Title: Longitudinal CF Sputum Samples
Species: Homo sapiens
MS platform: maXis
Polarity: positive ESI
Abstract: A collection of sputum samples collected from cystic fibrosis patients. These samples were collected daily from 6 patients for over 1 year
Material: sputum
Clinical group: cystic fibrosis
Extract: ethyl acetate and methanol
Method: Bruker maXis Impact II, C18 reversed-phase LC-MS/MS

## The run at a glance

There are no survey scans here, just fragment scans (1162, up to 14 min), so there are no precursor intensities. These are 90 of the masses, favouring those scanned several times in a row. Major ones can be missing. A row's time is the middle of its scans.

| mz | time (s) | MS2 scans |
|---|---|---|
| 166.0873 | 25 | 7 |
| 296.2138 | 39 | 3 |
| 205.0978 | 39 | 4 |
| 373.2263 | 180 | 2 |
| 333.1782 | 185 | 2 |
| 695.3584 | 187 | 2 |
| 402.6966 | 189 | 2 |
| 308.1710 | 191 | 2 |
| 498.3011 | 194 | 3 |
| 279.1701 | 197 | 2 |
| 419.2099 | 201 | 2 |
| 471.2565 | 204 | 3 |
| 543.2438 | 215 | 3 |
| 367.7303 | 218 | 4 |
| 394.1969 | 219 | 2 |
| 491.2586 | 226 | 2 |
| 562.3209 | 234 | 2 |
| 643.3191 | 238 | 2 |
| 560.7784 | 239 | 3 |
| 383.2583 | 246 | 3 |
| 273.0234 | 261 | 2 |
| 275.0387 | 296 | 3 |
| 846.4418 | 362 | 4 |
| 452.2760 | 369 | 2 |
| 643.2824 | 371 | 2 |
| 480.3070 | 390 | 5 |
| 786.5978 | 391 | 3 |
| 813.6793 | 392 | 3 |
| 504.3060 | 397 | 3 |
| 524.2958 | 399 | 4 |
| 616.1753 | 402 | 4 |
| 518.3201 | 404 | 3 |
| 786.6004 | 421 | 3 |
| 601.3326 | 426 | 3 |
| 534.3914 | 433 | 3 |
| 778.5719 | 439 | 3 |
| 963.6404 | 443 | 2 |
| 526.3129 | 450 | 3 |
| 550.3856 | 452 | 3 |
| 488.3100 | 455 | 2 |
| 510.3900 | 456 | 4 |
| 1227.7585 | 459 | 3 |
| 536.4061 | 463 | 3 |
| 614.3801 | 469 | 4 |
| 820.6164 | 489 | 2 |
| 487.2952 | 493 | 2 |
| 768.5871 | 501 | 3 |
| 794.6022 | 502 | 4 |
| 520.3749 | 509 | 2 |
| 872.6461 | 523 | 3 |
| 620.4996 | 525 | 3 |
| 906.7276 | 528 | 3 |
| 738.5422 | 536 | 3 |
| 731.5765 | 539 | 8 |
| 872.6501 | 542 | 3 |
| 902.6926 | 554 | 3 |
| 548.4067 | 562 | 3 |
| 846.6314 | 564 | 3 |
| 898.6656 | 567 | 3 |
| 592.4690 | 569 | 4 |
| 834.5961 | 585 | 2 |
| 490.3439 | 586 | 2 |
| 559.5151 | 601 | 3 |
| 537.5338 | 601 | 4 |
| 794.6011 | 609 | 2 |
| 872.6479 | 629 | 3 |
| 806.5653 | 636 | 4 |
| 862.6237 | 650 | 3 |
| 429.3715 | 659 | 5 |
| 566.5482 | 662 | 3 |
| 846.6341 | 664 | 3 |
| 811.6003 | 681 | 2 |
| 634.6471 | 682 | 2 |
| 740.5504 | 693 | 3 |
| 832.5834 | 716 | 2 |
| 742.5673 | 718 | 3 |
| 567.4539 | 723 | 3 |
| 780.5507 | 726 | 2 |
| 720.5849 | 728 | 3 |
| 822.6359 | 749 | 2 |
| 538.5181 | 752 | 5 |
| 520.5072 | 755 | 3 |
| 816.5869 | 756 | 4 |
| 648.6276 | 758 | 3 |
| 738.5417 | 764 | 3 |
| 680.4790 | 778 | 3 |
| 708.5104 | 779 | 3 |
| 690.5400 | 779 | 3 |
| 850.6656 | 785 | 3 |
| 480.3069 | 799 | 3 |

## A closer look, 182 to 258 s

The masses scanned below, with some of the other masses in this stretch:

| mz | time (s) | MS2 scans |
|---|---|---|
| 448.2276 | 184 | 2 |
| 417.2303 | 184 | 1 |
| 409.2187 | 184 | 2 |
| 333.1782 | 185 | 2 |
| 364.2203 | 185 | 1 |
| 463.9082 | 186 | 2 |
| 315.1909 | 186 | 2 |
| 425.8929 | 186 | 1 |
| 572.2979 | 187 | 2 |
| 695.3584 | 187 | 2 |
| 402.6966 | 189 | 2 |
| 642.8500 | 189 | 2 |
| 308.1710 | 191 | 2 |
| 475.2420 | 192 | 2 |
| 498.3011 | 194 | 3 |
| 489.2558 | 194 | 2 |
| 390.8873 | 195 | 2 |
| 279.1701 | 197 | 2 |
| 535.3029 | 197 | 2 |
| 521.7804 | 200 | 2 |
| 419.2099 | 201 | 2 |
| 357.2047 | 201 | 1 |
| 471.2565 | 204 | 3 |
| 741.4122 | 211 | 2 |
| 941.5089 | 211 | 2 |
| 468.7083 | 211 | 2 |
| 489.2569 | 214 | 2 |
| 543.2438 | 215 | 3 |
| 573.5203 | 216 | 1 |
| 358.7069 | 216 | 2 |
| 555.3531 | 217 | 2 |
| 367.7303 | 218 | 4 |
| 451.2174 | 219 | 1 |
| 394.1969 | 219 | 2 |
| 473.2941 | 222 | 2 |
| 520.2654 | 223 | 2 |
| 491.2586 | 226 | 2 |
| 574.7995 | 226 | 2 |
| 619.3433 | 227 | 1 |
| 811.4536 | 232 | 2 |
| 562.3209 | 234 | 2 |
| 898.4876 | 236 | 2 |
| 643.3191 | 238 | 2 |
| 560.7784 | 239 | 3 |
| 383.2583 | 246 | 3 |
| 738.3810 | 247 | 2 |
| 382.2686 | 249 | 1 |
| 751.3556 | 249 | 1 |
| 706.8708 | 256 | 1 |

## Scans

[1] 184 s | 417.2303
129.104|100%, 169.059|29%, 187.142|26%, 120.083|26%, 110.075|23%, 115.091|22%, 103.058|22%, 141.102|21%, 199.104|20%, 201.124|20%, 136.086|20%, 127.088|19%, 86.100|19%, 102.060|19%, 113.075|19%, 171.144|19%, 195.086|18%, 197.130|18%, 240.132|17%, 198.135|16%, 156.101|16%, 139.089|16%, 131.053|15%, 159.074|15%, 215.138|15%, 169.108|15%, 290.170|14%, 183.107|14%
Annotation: By mass alone: 129.104 C6H13N2O+.

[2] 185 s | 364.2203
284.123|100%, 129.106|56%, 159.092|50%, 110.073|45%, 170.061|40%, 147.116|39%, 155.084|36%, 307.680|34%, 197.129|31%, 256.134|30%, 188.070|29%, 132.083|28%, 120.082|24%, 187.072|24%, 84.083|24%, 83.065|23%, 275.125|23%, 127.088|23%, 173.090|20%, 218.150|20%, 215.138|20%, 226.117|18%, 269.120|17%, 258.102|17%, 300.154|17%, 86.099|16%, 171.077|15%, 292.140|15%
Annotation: Tentative composition C19H30N3O4+. A better scan would help confirm this.

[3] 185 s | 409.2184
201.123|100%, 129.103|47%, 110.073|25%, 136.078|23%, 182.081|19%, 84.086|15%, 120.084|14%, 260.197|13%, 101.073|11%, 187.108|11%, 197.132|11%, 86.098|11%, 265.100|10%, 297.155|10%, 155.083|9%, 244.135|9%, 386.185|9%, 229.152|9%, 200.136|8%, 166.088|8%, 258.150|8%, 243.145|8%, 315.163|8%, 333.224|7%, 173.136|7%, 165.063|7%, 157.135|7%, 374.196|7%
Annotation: By mass alone: 86.098 C5H12N+.

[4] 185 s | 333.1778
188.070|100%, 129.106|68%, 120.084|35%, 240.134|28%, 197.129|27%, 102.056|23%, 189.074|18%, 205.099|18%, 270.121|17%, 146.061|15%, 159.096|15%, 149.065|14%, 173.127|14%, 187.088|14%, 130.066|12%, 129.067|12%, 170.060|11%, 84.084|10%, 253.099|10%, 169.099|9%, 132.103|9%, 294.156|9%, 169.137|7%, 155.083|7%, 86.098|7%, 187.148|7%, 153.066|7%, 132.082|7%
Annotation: Tentative composition C16H26N2NaO4+. A better scan would help confirm this.
Peak formulas, by exact mass: m/z 86.098 C5H12N+; m/z 102.056 C4H8NO2+; m/z 130.066 C9H8N+; m/z 132.082 C9H10N+; m/z 132.103 C6H14NO2+; m/z 146.061 C9H8NO+; m/z 153.066 C7H9N2O2+; m/z 188.070 C9H11NNaO2+

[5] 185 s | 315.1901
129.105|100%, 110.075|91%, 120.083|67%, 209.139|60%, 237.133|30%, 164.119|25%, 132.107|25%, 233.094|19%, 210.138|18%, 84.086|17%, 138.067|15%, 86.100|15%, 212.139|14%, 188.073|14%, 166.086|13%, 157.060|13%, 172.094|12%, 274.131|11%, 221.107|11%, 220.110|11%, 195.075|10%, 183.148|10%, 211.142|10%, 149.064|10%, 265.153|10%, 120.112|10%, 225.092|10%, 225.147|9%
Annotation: Tentative composition C15H27N2O5+. A better scan would help confirm this. Much of the strong signal is not assigned to this ion.

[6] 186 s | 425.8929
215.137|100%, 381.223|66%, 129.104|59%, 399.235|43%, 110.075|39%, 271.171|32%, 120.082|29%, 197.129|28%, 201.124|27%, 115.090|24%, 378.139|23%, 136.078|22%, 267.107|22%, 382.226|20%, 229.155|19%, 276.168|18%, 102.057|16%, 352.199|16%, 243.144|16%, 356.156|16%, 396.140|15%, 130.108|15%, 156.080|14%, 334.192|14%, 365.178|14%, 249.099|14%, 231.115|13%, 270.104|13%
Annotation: By mass alone: 120.082 C8H10N+, 102.057 C4H8NO2+.

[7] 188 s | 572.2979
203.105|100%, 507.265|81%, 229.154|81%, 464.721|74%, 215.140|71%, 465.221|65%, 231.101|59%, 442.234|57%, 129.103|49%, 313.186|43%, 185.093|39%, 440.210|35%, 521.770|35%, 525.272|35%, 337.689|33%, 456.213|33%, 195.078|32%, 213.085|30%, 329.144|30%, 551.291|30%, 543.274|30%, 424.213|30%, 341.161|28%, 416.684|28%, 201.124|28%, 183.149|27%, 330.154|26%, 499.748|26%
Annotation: Tentative composition C25H42N5O10+. A better scan would help confirm this.
Peak formulas, by exact mass: m/z 129.103 C6H13N2O+; m/z 185.093 C8H13N2O3+; m/z 195.078 C9H11N2O3+; m/z 201.124 C9H17N2O3+; m/z 203.105 C8H15N2O4+; m/z 213.085 C4H13N4O6+; m/z 215.140 C10H19N2O3+; m/z 341.161 C17H25O7+; m/z 507.265 C21H39N4O10+ (loss of C4H3N); m/z 543.274 C24H39N4O10+ (loss of CH3N)

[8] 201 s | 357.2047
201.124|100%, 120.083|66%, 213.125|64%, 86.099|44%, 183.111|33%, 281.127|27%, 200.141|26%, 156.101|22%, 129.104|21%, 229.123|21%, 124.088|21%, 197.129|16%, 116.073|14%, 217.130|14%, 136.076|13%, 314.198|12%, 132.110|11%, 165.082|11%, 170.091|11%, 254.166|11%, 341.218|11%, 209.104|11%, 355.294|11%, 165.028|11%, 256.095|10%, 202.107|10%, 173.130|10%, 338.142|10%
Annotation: No confident match or formula.

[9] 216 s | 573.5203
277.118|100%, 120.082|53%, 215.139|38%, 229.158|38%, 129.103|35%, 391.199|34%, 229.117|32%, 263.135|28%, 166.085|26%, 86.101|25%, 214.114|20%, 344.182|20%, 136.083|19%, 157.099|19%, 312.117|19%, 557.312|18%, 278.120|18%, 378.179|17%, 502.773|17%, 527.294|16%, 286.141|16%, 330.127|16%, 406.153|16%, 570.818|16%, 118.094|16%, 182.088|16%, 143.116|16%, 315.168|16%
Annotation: By mass alone: 120.082 C8H10N+.

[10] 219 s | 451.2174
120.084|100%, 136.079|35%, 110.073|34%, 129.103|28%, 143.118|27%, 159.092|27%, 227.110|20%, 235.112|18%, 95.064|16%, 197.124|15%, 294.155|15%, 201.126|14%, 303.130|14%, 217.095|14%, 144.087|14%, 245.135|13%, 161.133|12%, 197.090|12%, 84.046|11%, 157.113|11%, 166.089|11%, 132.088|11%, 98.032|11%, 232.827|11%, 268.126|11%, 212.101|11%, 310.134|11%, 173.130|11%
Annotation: By mass alone: 84.046 C4H6NO+.

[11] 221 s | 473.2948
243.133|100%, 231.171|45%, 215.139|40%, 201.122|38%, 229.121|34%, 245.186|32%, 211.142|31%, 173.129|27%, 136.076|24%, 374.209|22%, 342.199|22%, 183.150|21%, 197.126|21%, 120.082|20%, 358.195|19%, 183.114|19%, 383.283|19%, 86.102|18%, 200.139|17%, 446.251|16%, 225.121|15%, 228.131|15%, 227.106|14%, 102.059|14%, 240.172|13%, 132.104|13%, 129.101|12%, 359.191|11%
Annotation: Tentative composition C22H41N4O7+. A better scan would help confirm this.
Peak formulas, by exact mass: m/z 120.082 C8H10N+; m/z 132.104 C6H14NO2+; m/z 136.076 C8H10NO+; m/z 173.129 C8H17N2O2+; m/z 183.114 C9H15N2O2+; m/z 183.150 C10H19N2O+; m/z 197.126 C5H17N4O4+; m/z 200.139 C9H18N3O2+; m/z 211.142 C6H19N4O4+; m/z 215.139 C10H19N2O3+; m/z 225.121 C6H17N4O5+; m/z 227.106 C15H15O2+; m/z 229.121 C10H17N2O4+; m/z 231.171 C11H23N2O3+; m/z 240.172 C12H22N3O2+; m/z 245.186 C12H25N2O3+; m/z 359.191 C15H27N4O6+; m/z 374.209 C20H28N3O4+

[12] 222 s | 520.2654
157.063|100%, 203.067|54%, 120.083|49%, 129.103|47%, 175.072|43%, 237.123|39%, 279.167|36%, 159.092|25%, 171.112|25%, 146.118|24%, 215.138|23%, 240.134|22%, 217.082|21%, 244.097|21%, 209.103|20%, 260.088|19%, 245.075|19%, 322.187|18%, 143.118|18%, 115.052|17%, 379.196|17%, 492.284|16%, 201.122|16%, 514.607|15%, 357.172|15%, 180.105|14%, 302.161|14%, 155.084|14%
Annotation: Tentative composition C26H38N3O8+. This ion alone may not settle the call.
Peak formulas, by exact mass: m/z 115.052 C4H7N2O2+; m/z 129.103 C6H13N2O+; m/z 143.118 C7H15N2O+; m/z 146.118 C7H16NO2+; m/z 155.084 C7H11N2O2+; m/z 157.063 C6H9N2O3+; m/z 159.092 C10H11N2+; m/z 171.112 C8H15N2O2+; m/z 175.072 C6H11N2O4+; m/z 201.122 C9H17N2O3+; m/z 203.067 C7H11N2O5+; m/z 209.103 C8H17O6+; m/z 215.138 C10H19N2O3+; m/z 217.082 C8H13N2O5+; m/z 237.123 C12H17N2O3+; m/z 240.134 C11H18N3O3+; m/z 244.097 C14H14NO3+; m/z 260.088 C9H14N3O6+; m/z 302.161 C14H24NO6+; m/z 322.187 C14H28NO7+; m/z 357.172 C21H25O5+

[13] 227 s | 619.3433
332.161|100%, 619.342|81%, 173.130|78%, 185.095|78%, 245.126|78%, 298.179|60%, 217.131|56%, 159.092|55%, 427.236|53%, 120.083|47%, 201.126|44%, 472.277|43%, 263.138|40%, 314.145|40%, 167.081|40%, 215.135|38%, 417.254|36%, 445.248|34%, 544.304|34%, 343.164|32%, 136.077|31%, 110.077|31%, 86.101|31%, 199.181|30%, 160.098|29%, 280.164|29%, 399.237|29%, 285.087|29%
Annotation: Tentative composition C28H48N6NaO8+. This ion alone may not settle the call.
Peak formulas, by exact mass: m/z 136.077 C8H10NO+; m/z 160.098 C7H14NO3+; m/z 199.181 C11H23N2O+; m/z 544.304 C27H43N3NaO7+ (loss of CH5N3O); m/z 619.342 C28H48N6NaO8+ (precursor)

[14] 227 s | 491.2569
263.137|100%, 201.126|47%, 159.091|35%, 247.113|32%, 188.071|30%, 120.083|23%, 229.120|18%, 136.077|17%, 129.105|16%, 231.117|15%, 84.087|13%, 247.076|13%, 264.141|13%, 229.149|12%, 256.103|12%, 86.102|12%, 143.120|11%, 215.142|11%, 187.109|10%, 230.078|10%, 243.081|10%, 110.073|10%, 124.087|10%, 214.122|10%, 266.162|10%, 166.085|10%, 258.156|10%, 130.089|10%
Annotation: Candidate ion formulas, none certain: C26H39N2O5S+, score 0.09.

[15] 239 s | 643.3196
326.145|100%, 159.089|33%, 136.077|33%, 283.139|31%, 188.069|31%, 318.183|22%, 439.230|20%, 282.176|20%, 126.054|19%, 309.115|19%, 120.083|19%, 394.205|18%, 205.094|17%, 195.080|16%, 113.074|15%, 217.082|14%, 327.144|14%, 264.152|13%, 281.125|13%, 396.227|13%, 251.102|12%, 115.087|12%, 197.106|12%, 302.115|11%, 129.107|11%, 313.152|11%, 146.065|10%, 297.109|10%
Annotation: By mass alone: 115.087 C5H11N2O+.

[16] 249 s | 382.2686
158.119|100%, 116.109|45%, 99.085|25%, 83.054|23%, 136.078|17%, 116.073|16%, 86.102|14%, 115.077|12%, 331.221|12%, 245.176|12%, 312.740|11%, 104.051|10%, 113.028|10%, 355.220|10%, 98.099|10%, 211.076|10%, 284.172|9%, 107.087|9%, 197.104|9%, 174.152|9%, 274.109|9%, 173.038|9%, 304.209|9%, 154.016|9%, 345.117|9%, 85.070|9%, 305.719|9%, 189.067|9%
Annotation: Candidate ion formulas, none certain: C20H36N3O4+, score 0.08. By mass alone: 116.073 C5H10NO2+, 115.077 C6H11O2+, 107.087 C8H11+, 104.051 C7H6N+.

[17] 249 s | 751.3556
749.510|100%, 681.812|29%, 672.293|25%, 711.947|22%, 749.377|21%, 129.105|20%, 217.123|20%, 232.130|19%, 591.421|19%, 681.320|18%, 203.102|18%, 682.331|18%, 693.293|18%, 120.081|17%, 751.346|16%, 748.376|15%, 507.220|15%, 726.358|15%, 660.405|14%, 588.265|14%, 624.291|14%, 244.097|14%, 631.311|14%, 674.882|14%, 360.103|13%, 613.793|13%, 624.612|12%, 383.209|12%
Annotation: By mass alone: 120.081 C8H10N+.

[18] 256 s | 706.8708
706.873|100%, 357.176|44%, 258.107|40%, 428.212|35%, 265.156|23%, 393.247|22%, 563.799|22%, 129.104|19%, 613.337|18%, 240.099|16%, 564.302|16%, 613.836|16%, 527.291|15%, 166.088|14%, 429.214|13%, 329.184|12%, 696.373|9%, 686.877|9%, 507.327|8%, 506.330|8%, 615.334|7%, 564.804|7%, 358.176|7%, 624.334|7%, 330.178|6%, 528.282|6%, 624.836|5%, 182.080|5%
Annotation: By mass alone: 129.104 C6H13N2O+.

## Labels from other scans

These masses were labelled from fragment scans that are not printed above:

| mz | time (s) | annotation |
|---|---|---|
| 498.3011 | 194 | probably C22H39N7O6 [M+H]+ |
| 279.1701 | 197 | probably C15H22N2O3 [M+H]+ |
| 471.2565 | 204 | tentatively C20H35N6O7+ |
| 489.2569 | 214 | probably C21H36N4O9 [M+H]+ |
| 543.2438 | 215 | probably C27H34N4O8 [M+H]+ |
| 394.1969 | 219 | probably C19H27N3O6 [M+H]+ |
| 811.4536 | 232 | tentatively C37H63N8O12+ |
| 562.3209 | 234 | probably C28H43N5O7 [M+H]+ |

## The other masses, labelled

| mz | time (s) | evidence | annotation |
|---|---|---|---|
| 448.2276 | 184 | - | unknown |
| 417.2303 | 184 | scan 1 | unknown |
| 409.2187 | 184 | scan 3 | unknown |
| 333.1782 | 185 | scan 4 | tentatively C16H26N2NaO4+ |
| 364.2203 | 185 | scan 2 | tentatively C19H30N3O4+ |
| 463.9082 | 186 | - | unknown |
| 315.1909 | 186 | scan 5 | tentatively C15H27N2O5+ (the spectrum may be mixed) |
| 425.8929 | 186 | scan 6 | unknown |
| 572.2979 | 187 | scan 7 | tentatively C25H42N5O10+ |
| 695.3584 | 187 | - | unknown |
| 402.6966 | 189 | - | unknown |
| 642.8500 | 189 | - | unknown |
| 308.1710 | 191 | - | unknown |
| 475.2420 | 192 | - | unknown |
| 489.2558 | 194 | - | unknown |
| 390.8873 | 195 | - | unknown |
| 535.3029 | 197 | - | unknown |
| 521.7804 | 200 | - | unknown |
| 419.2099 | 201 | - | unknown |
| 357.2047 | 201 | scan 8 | unknown |
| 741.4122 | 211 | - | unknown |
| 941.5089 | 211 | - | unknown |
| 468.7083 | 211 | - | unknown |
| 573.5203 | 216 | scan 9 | unknown |
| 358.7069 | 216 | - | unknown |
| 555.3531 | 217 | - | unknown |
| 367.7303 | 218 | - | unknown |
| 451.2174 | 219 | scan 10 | unknown |
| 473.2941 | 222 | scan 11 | tentatively C22H41N4O7+ |
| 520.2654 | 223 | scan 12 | tentatively C26H38N3O8+ |
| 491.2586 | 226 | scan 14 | unknown |
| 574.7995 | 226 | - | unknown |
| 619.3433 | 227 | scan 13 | tentatively C28H48N6NaO8+ |
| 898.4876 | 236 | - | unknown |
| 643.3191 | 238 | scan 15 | unknown |
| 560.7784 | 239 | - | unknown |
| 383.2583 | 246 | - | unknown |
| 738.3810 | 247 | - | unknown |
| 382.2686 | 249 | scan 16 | unknown |
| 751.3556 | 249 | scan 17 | unknown |
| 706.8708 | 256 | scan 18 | unknown |